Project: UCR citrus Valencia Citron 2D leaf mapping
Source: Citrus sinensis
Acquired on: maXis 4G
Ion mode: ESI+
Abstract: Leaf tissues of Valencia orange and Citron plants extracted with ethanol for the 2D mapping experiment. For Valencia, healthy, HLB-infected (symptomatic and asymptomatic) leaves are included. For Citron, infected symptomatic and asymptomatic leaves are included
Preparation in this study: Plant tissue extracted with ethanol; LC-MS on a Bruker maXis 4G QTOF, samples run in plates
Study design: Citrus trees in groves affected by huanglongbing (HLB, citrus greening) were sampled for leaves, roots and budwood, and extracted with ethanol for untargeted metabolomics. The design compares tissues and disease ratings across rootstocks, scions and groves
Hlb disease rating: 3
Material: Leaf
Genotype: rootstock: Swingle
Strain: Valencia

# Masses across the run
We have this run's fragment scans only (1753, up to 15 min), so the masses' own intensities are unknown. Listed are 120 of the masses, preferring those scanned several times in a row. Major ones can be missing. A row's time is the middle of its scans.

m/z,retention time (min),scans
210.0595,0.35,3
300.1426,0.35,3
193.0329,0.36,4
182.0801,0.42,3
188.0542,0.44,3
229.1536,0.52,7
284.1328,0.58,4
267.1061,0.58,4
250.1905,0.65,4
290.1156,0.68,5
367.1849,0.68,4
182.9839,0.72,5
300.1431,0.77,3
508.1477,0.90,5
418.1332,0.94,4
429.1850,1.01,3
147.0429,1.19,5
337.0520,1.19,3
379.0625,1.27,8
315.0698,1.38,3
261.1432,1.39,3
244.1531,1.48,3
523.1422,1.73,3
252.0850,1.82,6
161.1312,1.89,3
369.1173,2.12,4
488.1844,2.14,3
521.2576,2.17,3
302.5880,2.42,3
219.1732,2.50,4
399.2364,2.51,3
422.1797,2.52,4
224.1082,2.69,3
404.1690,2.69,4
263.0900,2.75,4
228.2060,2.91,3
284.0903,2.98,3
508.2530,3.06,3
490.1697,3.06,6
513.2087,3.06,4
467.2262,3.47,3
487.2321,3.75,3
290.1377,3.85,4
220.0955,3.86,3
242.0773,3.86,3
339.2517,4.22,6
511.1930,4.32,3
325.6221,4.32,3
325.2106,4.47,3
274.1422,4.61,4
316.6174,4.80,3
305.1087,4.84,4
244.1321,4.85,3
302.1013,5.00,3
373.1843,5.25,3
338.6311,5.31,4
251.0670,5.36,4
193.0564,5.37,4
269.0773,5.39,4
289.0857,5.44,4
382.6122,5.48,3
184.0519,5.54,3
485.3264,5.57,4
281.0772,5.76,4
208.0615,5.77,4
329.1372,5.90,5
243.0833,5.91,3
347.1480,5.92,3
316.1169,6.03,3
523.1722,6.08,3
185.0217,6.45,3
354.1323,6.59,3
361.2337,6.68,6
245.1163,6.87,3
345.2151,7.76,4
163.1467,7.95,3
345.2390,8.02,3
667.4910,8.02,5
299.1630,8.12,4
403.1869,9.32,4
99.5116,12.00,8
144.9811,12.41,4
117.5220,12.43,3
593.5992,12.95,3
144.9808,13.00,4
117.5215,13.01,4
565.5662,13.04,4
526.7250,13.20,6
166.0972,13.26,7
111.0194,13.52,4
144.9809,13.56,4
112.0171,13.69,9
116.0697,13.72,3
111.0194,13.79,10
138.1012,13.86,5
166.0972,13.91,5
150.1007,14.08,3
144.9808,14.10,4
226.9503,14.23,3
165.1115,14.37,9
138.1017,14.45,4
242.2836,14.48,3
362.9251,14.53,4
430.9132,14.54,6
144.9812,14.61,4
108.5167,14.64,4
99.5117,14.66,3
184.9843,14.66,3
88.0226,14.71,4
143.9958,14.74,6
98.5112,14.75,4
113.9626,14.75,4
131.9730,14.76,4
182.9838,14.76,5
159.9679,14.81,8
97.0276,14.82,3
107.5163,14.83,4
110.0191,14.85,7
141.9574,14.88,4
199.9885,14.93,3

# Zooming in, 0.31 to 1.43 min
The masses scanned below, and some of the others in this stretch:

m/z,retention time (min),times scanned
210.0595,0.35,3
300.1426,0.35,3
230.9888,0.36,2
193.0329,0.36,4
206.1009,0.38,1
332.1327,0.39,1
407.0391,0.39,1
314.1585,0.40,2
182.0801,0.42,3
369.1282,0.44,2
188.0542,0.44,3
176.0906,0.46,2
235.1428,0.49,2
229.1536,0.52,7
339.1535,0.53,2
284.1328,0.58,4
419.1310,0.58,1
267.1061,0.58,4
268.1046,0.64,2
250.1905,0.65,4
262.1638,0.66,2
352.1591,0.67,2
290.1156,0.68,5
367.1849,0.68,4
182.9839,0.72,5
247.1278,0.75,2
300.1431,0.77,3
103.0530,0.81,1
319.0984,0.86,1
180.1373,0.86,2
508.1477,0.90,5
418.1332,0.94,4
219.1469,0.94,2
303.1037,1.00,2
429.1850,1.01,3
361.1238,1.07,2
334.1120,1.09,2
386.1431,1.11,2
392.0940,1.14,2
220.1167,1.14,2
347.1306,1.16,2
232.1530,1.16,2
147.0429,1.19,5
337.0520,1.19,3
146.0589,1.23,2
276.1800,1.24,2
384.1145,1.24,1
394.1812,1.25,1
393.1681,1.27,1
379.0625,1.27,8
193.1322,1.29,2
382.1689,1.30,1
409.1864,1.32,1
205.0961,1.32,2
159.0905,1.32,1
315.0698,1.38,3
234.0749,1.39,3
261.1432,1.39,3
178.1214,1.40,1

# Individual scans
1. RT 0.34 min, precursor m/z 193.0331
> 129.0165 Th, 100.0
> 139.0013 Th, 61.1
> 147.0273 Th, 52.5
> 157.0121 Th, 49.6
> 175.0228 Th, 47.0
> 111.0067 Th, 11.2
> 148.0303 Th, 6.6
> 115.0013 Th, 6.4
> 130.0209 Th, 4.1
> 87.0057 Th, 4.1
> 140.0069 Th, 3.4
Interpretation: Putatively Citric acid (C6H8O7, [M+H]+): O=C(O)CC(O)(CC(=O)O)C(=O)O.
Peaks:
- m/z 175.0228 C6H7O6+
- m/z 157.0121 C6H5O5+
- m/z 147.0273 C5H7O5+
- m/z 129.0165 C5H5O4+
- m/z 111.0067 C5H3O3+

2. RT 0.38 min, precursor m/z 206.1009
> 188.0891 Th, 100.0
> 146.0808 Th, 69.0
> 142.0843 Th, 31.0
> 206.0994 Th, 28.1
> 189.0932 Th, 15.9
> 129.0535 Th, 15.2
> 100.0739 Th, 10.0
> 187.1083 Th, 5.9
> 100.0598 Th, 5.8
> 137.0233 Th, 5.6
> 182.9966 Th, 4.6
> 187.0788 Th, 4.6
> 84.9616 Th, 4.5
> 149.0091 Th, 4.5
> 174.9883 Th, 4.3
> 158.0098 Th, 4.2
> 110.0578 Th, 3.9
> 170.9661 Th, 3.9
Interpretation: Ion C8H16NO5+, likely [M+H]+ of C8H15NO5; structure open. Estimated probability 0.95.
Peaks:
- m/z 206.0994 C8H16NO5+ (precursor)
- m/z 188.0891 C8H14NO4+
- m/z 146.0808 C6H12NO3+
- m/z 142.0843 C7H12NO2+
- m/z 129.0535 C6H9O3+
- m/z 100.0739 C5H10NO+

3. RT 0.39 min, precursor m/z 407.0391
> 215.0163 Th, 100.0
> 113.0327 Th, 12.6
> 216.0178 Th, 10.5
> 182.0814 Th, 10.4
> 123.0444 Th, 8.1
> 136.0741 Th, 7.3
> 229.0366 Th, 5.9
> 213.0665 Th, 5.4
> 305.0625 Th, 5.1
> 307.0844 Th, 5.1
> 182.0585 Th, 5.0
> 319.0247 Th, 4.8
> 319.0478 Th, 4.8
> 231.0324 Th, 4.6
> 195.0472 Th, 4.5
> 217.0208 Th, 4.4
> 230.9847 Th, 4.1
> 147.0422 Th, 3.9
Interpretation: Comes out with scan 1, and together they fit one molecule, C6H8O7, as [M+H]+ there and [2M+Na]+ here. The ion is then C12H16NaO14+.
Peaks:
- m/z 319.0478 C8H15O13+
- m/z 195.0472 C6H11O7+
- m/z 123.0444 C7H7O2+

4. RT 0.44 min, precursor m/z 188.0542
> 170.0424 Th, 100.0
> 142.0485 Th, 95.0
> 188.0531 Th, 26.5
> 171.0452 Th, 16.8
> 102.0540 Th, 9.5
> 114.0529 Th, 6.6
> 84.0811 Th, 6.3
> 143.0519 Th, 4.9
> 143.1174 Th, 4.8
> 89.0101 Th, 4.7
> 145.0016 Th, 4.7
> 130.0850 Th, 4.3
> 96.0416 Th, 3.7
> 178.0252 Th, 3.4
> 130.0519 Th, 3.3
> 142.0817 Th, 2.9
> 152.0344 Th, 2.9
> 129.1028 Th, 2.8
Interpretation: The ion is C7H10NO5+. Estimated probability 1.00. Likely class: Carboxylic acids and derivatives.
Peaks:
- m/z 188.0531 C7H10NO5+ (precursor)
- m/z 170.0424 C7H8NO4+
- m/z 142.0485 C6H8NO3+
- m/z 114.0529 C5H8NO2+
- m/z 102.0540 C4H8NO2+

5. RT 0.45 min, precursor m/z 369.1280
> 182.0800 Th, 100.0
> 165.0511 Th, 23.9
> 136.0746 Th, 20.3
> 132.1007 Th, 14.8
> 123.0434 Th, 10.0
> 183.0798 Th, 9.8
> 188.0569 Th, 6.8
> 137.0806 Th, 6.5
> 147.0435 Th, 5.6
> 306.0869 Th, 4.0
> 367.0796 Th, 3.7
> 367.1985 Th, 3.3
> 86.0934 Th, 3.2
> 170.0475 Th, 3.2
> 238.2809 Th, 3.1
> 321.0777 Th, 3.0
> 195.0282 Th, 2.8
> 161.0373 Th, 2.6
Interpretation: Ion C16H21N2O8+, likely [M+H]+ of C16H20N2O8; structure open. Estimated probability 0.81.
Peaks:
- m/z 183.0798 C13H11O+
- m/z 182.0800 C9H12NO3+
- m/z 147.0435 C9H7O2+
- m/z 136.0746 C8H10NO+
- m/z 132.1007 C6H14NO2+
- m/z 123.0434 C7H7O2+

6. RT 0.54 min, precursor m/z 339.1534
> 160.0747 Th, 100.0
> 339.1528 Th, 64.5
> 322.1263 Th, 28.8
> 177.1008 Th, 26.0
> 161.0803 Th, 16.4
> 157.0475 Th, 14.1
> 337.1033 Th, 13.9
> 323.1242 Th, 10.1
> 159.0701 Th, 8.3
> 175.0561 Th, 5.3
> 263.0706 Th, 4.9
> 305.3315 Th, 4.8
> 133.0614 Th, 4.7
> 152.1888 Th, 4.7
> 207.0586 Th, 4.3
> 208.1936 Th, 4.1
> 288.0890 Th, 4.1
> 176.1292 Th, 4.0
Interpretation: Ion C16H23N2O6+, likely [M+H]+ of C16H22N2O6; structure open. A better scan would help confirm this. Estimated probability 0.93.
Peaks:
- m/z 339.1528 C16H23N2O6+ (precursor)
- m/z 323.1242 C15H19N2O6+
- m/z 322.1263 C16H20NO6+
- m/z 207.0586 C6H11N2O6+
- m/z 177.1008 C10H13N2O+
- m/z 160.0747 C10H10NO+
- m/z 157.0475 C7H9O4+
Chance of each structure for C16H22N2O6 [M+H]+:
- 0.08 NCCc1c[nH]c2ccc(OC3OC(CO)C(O)C(O)C3O)cc12 (in silico)
- 0.03 NCCc1cn(C2CC(O)C(O)C(O)(CO)O2)c2ccc(O)cc12
- 0.89 other

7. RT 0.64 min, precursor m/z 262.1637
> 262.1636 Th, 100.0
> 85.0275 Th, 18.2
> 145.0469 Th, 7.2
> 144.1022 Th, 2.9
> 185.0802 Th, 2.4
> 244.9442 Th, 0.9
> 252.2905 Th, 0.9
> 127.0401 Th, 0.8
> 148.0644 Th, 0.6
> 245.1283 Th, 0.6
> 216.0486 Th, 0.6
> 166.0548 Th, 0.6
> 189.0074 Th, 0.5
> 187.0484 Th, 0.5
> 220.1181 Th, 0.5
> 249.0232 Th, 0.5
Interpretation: Lipid: CAR 5:0;O (C12H23NO5, [M+H]+). The places of the oxygens and of any double bond are not determined.
Peaks:
- m/z 262.1636 C12H24NO5+ (precursor)
- m/z 185.0802 C9H13O4+
- m/z 144.1022 C7H14NO2+
- m/z 85.0275 C4H5O2+

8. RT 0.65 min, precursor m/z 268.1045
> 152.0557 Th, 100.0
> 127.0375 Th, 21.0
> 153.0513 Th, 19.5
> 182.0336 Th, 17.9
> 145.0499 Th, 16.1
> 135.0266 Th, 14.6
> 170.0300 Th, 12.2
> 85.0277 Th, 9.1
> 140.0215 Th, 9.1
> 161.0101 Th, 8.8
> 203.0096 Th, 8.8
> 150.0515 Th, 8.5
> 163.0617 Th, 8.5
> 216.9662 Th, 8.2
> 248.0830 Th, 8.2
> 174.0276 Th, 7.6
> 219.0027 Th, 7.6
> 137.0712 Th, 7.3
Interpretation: The ion is C10H14N5O4+. Estimated probability 0.99.
Peaks:
- m/z 152.0557 C5H6N5O+
- m/z 137.0712 C7H9N2O+
- m/z 127.0375 C6H7O3+
- m/z 85.0277 C4H5O2+

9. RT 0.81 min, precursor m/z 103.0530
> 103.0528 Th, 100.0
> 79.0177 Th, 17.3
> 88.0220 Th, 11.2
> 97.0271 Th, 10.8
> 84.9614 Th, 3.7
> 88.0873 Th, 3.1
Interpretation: Unassigned.

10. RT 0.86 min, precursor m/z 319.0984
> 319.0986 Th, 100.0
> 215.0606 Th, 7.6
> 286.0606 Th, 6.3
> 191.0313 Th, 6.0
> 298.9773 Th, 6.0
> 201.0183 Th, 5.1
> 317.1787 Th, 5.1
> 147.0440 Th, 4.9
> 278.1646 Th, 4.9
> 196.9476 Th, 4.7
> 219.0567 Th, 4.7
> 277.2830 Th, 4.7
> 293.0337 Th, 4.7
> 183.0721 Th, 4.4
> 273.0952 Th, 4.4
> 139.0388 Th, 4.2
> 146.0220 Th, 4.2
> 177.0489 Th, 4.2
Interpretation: Best ion formula, uncertain: C11H20NaO9+. This spectrum alone may not be enough to confirm it.

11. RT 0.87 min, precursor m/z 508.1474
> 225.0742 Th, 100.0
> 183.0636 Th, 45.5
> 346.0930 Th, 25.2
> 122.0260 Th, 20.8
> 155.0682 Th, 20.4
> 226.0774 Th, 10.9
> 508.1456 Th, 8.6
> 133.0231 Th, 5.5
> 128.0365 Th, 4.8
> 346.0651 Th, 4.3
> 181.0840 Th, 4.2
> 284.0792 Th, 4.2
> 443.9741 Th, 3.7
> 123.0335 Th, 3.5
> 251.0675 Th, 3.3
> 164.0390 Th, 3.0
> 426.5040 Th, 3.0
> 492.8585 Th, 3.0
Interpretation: Ion C20H30NO12S+, likely [M+H]+ of C20H29NO12S; structure open. Estimated probability 0.93.
Peaks:
- m/z 508.1456 C20H30NO12S+ (precursor)
- m/z 346.0930 C14H20NO7S+
- m/z 284.0792 C9H18NO7S+
- m/z 225.0742 C11H13O5+
- m/z 183.0636 C9H11O4+
- m/z 181.0840 C10H13O3+
- m/z 155.0682 C8H11O3+
- m/z 122.0260 C3H8NO2S+
Chance of each structure for C20H29NO12S [M+H]+:
- 0.11 COc1cc(C(CC(=O)O)SCC(N)C(=O)OC2OC(CO)C(O)C(O)C2O)cc(OC)c1O (in silico)
- 0.03 COc1cc(C(CC(=O)OC2OC(CO)C(O)C(O)C2O)SCC(N)C(=O)O)cc(OC)c1O (in silico)
- 0.86 other

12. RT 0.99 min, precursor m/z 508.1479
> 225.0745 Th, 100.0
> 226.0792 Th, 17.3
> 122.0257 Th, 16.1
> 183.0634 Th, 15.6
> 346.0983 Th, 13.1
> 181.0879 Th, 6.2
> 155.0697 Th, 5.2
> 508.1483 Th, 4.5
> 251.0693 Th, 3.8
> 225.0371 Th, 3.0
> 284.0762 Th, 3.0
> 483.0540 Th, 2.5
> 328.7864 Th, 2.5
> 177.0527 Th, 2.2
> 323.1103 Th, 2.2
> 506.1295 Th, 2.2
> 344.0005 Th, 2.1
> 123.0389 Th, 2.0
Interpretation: Ion C20H30NO12S+, likely [M+H]+ of C20H29NO12S; structure open. Estimated probability 0.94.
Peaks:
- m/z 508.1483 C20H30NO12S+ (precursor)
- m/z 346.0983 C10H20NO12+
- m/z 225.0745 C11H13O5+
- m/z 183.0634 C9H11O4+
- m/z 181.0879 C7H17O3S+
- m/z 155.0697 C8H11O3+
- m/z 122.0257 C3H8NO2S+
Chance of each structure for C20H29NO12S [M+H]+:
- 0.11 COc1cc(C(CC(=O)O)SCC(N)C(=O)OC2OC(CO)C(O)C(O)C2O)cc(OC)c1O (in silico)
- 0.03 COc1cc(C(CC(=O)OC2OC(CO)C(O)C(O)C2O)SCC(N)C(=O)O)cc(OC)c1O (in silico)
- 0.86 other

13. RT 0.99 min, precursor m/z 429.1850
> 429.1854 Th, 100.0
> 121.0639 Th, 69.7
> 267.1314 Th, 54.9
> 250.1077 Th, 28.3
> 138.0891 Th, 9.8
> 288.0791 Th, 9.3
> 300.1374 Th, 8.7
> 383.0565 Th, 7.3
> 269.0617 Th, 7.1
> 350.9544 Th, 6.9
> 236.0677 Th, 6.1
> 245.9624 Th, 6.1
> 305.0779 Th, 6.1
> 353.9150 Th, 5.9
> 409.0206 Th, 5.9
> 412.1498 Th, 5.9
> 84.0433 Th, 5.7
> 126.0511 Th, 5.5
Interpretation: Ion C19H29N2O9+, likely [M+H]+ of C19H28N2O9; structure open. A better scan would help confirm this. Estimated probability 0.84.
Peaks:
- m/z 429.1854 C19H29N2O9+ (precursor)
- m/z 267.1314 C13H19N2O4+
- m/z 138.0891 C8H12NO+
- m/z 121.0639 C8H9O+
- m/z 84.0433 C4H6NO+
Chance of each structure for C19H28N2O9 [M+H]+:
- 0.15 NC(CCC(=O)NCCc1ccc(OC2OC(CO)C(O)C(O)C2O)cc1)C(=O)O (in silico)
- 0.03 NC(=O)CCC(NCCc1ccc(OC2OC(CO)C(O)C(O)C2O)cc1)C(=O)O (in silico)
- 0.82 other

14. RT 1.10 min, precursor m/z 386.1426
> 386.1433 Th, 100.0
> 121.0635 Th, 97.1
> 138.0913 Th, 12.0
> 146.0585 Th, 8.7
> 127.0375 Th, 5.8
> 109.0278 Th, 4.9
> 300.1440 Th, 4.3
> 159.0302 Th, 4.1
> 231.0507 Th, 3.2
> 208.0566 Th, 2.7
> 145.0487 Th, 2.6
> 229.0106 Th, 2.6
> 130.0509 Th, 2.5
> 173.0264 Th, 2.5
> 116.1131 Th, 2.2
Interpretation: Ion C17H24NO9+, likely [M+H]+ of C17H23NO9; structure open. Estimated probability 0.92.
Peaks:
- m/z 386.1433 C17H24NO9+ (precursor)
- m/z 300.1440 C14H22NO6+
- m/z 146.0585 C9H8NO+
- m/z 138.0913 C8H12NO+
- m/z 127.0375 C6H7O3+
- m/z 121.0635 C8H9O+
- m/z 109.0278 C6H5O2+
Chance of each structure for C17H23NO9 [M+H]+:
- 0.20 NCCc1ccc(OC2OC(COC(=O)CC(=O)O)C(O)C(O)C2O)cc1 (in silico)
- 0.80 other

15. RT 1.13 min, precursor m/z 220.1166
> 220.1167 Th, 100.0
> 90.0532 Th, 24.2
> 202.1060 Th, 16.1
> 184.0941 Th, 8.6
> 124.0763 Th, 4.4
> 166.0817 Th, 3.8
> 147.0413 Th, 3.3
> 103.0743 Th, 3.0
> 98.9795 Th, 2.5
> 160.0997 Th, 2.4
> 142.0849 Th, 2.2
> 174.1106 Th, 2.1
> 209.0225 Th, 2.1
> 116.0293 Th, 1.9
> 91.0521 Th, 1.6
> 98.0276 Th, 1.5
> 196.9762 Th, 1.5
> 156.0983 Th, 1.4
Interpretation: Tentative: pantothenic acid (C9H17NO5, [M+H]+), N(CCC(=O)O)C(=O)C(O)C(C)(C)CO, or a close isomer.
Peaks:
- m/z 220.1167 C9H18NO5+ (precursor)
- m/z 202.1060 C9H16NO4+
- m/z 184.0941 C9H14NO3+
- m/z 174.1106 C8H16NO3+
- m/z 142.0849 C7H12NO2+
- m/z 103.0743 C5H11O2+
- m/z 90.0532 C3H8NO2+

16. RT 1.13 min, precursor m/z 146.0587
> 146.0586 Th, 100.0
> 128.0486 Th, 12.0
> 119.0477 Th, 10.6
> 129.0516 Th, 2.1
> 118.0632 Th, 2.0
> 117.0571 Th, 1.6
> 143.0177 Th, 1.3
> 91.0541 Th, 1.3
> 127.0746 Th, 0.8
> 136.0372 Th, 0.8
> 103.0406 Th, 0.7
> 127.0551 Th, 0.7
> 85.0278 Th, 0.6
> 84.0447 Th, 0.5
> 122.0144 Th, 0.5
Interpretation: The ion is C9H8NO+. Estimated probability 1.00.
Peaks:
- m/z 146.0586 C9H8NO+ (precursor)
- m/z 128.0486 C9H6N+
- m/z 119.0477 C8H7O+
- m/z 118.0632 C8H8N+
- m/z 91.0541 C7H7+

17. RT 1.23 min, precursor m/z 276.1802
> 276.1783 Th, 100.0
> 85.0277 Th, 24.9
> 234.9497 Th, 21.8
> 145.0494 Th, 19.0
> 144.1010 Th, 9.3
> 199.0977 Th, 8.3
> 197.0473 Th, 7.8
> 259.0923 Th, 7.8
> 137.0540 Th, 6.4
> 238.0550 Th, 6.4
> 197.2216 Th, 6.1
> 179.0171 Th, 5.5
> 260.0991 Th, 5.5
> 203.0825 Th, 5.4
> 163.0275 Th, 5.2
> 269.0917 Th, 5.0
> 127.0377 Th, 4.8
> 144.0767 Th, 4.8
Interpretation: CAR 6:0;O, C13H25NO5, [M+H]+; acylcarnitine by its class-specific fragments.
Peaks:
- m/z 276.1783 C13H26NO5+ (precursor)
- m/z 145.0494 C6H9O4+
- m/z 144.1010 C7H14NO2+
- m/z 127.0377 C6H7O3+
- m/z 85.0277 C4H5O2+

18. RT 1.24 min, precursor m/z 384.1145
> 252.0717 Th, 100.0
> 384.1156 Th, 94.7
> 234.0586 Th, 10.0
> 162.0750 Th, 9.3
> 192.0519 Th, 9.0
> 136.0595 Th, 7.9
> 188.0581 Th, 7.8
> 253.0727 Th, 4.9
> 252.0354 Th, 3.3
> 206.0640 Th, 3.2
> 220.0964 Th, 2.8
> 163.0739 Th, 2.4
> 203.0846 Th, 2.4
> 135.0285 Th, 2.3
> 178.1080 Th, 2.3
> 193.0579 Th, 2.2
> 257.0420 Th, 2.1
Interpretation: [M+H]+ of C14H17N5O8. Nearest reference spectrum S-N6-succinyladenosine, O=C(O)CC(Nc1ncnc2c1ncn2C1OC(CO)C(O)C1O)C(=O)O; the fit is partial, so an isomer is as likely.
Peaks:
- m/z 384.1156 C14H18N5O8+ (precursor)
- m/z 252.0717 C9H10N5O4+

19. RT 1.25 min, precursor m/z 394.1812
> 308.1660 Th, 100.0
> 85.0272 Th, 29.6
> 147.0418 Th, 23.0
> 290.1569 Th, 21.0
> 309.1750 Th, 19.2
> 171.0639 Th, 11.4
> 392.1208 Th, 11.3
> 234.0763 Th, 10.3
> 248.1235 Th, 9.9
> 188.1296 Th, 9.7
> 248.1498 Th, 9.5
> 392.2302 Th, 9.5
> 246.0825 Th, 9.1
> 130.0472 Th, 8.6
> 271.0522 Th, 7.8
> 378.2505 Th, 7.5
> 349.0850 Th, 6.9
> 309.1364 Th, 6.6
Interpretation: Tentative formulas, best first: C17H33NO5PS+, score 0.11.

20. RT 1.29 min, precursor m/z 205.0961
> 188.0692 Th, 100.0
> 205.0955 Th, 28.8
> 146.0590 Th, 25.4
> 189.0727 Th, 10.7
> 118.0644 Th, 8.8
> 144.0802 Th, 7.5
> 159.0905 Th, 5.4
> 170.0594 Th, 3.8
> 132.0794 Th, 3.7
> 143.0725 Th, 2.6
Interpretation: Putatively Tryptophan (C11H12N2O2, [M+H]+): NC(Cc1c[nH]c2ccccc12)C(=O)O Could also be O=C(O)CNCc1c[nH]c2ccccc12.
Peaks:
- m/z 205.0955 C11H13N2O2+ (precursor)
- m/z 188.0692 C11H10NO2+
- m/z 170.0594 C11H8NO+
- m/z 159.0905 C10H11N2+
- m/z 146.0590 C9H8NO+
- m/z 144.0802 C10H10N+
- m/z 132.0794 C9H10N+
- m/z 118.0644 C8H8N+

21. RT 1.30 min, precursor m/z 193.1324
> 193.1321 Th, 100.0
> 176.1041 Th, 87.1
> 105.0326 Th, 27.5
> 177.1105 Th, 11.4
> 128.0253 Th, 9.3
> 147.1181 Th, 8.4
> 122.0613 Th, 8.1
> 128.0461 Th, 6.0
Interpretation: Ion C11H17N2O+, likely [M+H]+ of C11H16N2O; structure open. Estimated probability 0.96. Likely class: Benzene and substituted derivatives.
Peaks:
- m/z 193.1321 C11H17N2O+ (precursor)
- m/z 176.1041 C11H14NO+
- m/z 105.0326 C7H5O+
Chance of each structure for C11H16N2O [M+H]+:
- 0.26 Aminobutyl benzamide, NCCCCNC(=O)c1ccccc1
- 0.74 other

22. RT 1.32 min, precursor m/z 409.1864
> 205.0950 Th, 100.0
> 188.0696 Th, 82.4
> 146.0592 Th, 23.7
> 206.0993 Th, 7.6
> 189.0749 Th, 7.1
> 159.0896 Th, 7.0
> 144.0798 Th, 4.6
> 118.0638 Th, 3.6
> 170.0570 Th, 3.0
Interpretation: Elutes with scan 20, and together they fit one molecule, C11H12N2O2, as [M+H]+ there and [2M+H]+ here. That would make the ion C22H25N4O4+.
Peaks:
- m/z 205.0950 C11H13N2O2+
- m/z 188.0696 C11H10NO2+
- m/z 159.0896 C10H11N2+
- m/z 146.0592 C9H8NO+
- m/z 144.0798 C10H10N+

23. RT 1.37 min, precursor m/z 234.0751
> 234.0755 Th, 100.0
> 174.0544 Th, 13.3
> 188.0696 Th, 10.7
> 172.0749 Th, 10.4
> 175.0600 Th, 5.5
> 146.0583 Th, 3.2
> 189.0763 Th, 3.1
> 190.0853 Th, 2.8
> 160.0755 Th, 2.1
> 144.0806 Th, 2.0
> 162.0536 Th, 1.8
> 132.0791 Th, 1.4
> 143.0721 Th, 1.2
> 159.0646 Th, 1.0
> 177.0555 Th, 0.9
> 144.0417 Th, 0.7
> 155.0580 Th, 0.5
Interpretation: Ion C12H12NO4+, likely [M+H]+ of C12H11NO4; structure open. Estimated probability 0.96.
Peaks:
- m/z 234.0755 C12H12NO4+ (precursor)
- m/z 190.0853 C11H12NO2+
- m/z 188.0696 C11H10NO2+
- m/z 174.0544 C10H8NO2+
- m/z 172.0749 C11H10NO+
- m/z 162.0536 C9H8NO2+
- m/z 160.0755 C10H10NO+
- m/z 146.0583 C9H8NO+
- m/z 144.0806 C10H10N+
- m/z 132.0791 C9H10N+

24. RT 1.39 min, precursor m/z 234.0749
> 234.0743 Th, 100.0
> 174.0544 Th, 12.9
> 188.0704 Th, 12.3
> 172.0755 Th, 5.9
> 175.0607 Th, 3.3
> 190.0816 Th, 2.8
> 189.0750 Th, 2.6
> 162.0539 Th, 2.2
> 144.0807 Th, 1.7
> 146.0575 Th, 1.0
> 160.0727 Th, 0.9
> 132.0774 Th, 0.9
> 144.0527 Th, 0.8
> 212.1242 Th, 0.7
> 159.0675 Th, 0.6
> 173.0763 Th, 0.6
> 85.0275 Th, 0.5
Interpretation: Ion C12H12NO4+, likely [M+H]+ of C12H11NO4; structure open. Estimated probability 0.96.
Peaks:
- m/z 234.0743 C12H12NO4+ (precursor)
- m/z 188.0704 C11H10NO2+
- m/z 174.0544 C10H8NO2+
- m/z 172.0755 C11H10NO+
- m/z 162.0539 C9H8NO2+
- m/z 144.0807 C10H10N+
- m/z 85.0275 C4H5O2+

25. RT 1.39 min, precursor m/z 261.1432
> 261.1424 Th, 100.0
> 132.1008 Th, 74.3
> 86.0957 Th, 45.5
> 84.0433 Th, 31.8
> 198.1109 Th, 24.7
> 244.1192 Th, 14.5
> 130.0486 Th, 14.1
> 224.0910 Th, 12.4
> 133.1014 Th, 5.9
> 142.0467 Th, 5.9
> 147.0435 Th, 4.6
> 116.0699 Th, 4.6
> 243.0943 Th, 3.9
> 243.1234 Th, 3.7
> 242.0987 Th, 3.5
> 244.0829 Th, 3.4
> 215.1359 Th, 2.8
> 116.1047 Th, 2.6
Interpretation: Formula C11H20N2O5, ion [M+H]+. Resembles gamma-Glutamylleucine (CC(C)CC(NC(=O)CCC(N)C(=O)O)C(=O)O) but not peak for peak; possibly an isomer.
Peaks:
- m/z 261.1424 C11H21N2O5+ (precursor)
- m/z 198.1109 C10H16NO3+
- m/z 132.1008 C6H14NO2+
- m/z 130.0486 C5H8NO3+
- m/z 86.0957 C5H12N+
- m/z 84.0433 C4H6NO+

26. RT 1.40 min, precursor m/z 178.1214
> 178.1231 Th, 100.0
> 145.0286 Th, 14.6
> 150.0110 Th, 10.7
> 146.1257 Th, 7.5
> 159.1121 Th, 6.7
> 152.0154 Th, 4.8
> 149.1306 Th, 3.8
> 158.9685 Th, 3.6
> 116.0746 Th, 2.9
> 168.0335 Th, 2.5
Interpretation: The ion is C11H16NO+. A better scan would help confirm this.

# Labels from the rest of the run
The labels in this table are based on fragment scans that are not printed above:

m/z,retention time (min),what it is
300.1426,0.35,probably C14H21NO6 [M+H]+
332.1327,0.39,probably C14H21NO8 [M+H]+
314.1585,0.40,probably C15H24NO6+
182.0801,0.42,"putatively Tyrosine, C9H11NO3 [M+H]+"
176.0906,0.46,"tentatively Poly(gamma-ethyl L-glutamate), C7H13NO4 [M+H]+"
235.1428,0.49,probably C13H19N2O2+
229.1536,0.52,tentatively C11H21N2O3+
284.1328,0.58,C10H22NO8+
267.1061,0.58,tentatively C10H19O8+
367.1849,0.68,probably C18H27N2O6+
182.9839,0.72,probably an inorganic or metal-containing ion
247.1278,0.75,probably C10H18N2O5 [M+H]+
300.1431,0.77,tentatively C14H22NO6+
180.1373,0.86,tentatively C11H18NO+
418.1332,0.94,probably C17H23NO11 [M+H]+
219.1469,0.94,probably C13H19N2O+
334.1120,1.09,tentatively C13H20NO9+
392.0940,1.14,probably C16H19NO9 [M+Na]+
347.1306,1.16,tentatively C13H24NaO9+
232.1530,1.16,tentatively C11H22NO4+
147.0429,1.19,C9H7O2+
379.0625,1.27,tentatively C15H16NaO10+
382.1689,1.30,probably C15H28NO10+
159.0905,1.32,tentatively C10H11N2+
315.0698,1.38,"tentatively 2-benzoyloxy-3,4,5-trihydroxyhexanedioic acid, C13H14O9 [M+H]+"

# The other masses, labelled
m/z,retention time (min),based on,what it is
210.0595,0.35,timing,probably [M+NH4]+ of the molecule that gives 193.0329 (putatively Citric acid)
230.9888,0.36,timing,probably [M+K]+ of the molecule that gives 193.0329 (putatively Citric acid)
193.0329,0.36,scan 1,"putatively Citric acid, C6H8O7 [M+H]+"
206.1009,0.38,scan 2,probably C8H15NO5 [M+H]+
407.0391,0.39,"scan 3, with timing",probably [2M+Na]+ of the molecule that gives 193.0329 (putatively Citric acid)
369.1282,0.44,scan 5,probably C16H20N2O8 [M+H]+
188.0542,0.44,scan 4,C7H10NO5+
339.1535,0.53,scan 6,probably C16H22N2O6 [M+H]+
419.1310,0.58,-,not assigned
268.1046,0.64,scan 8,C10H14N5O4+
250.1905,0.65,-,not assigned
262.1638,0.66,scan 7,"CAR 5:0;O, C12H23NO5 [M+H]+"
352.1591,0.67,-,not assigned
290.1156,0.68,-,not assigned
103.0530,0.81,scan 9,not assigned
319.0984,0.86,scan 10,tentatively C11H20NaO9+
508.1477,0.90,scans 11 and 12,probably C20H29NO12S [M+H]+
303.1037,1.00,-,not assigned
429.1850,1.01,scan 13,probably C19H28N2O9 [M+H]+
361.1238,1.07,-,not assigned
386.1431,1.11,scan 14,probably C17H23NO9 [M+H]+
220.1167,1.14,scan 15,"tentatively pantothenic acid or an isomer, C9H17NO5 [M+H]+"
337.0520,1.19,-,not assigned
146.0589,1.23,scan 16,C9H8NO+
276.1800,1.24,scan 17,"CAR 6:0;O, C13H25NO5 [M+H]+"
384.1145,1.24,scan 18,"tentatively S-N6-succinyladenosine or an isomer, C14H17N5O8 [M+H]+"
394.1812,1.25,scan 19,not assigned
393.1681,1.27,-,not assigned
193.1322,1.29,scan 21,probably C11H16N2O [M+H]+
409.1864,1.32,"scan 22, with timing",probably [2M+H]+ of the molecule that gives 205.0961 (putatively Tryptophan or an isomer)
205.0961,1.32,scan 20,"putatively Tryptophan or an isomer, C11H12N2O2 [M+H]+"
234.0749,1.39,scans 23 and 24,probably C12H11NO4 [M+H]+
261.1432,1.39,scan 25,"tentatively gamma-Glutamylleucine or an isomer, C11H20N2O5 [M+H]+"
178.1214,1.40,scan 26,probably C11H16NO+

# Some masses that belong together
- At 0.36 min, 4 masses probably come from one molecule, putatively Citric acid (C6H8O7): 193.0329 [M+H]+, 210.0595 [M+NH4]+, 230.9888 [M+K]+ and 407.0391 [2M+Na]+.
- At 1.32 min, 2 masses probably come from one molecule, putatively Tryptophan or an isomer (C11H12N2O2): 205.0961 [M+H]+ and 409.1864 [2M+H]+.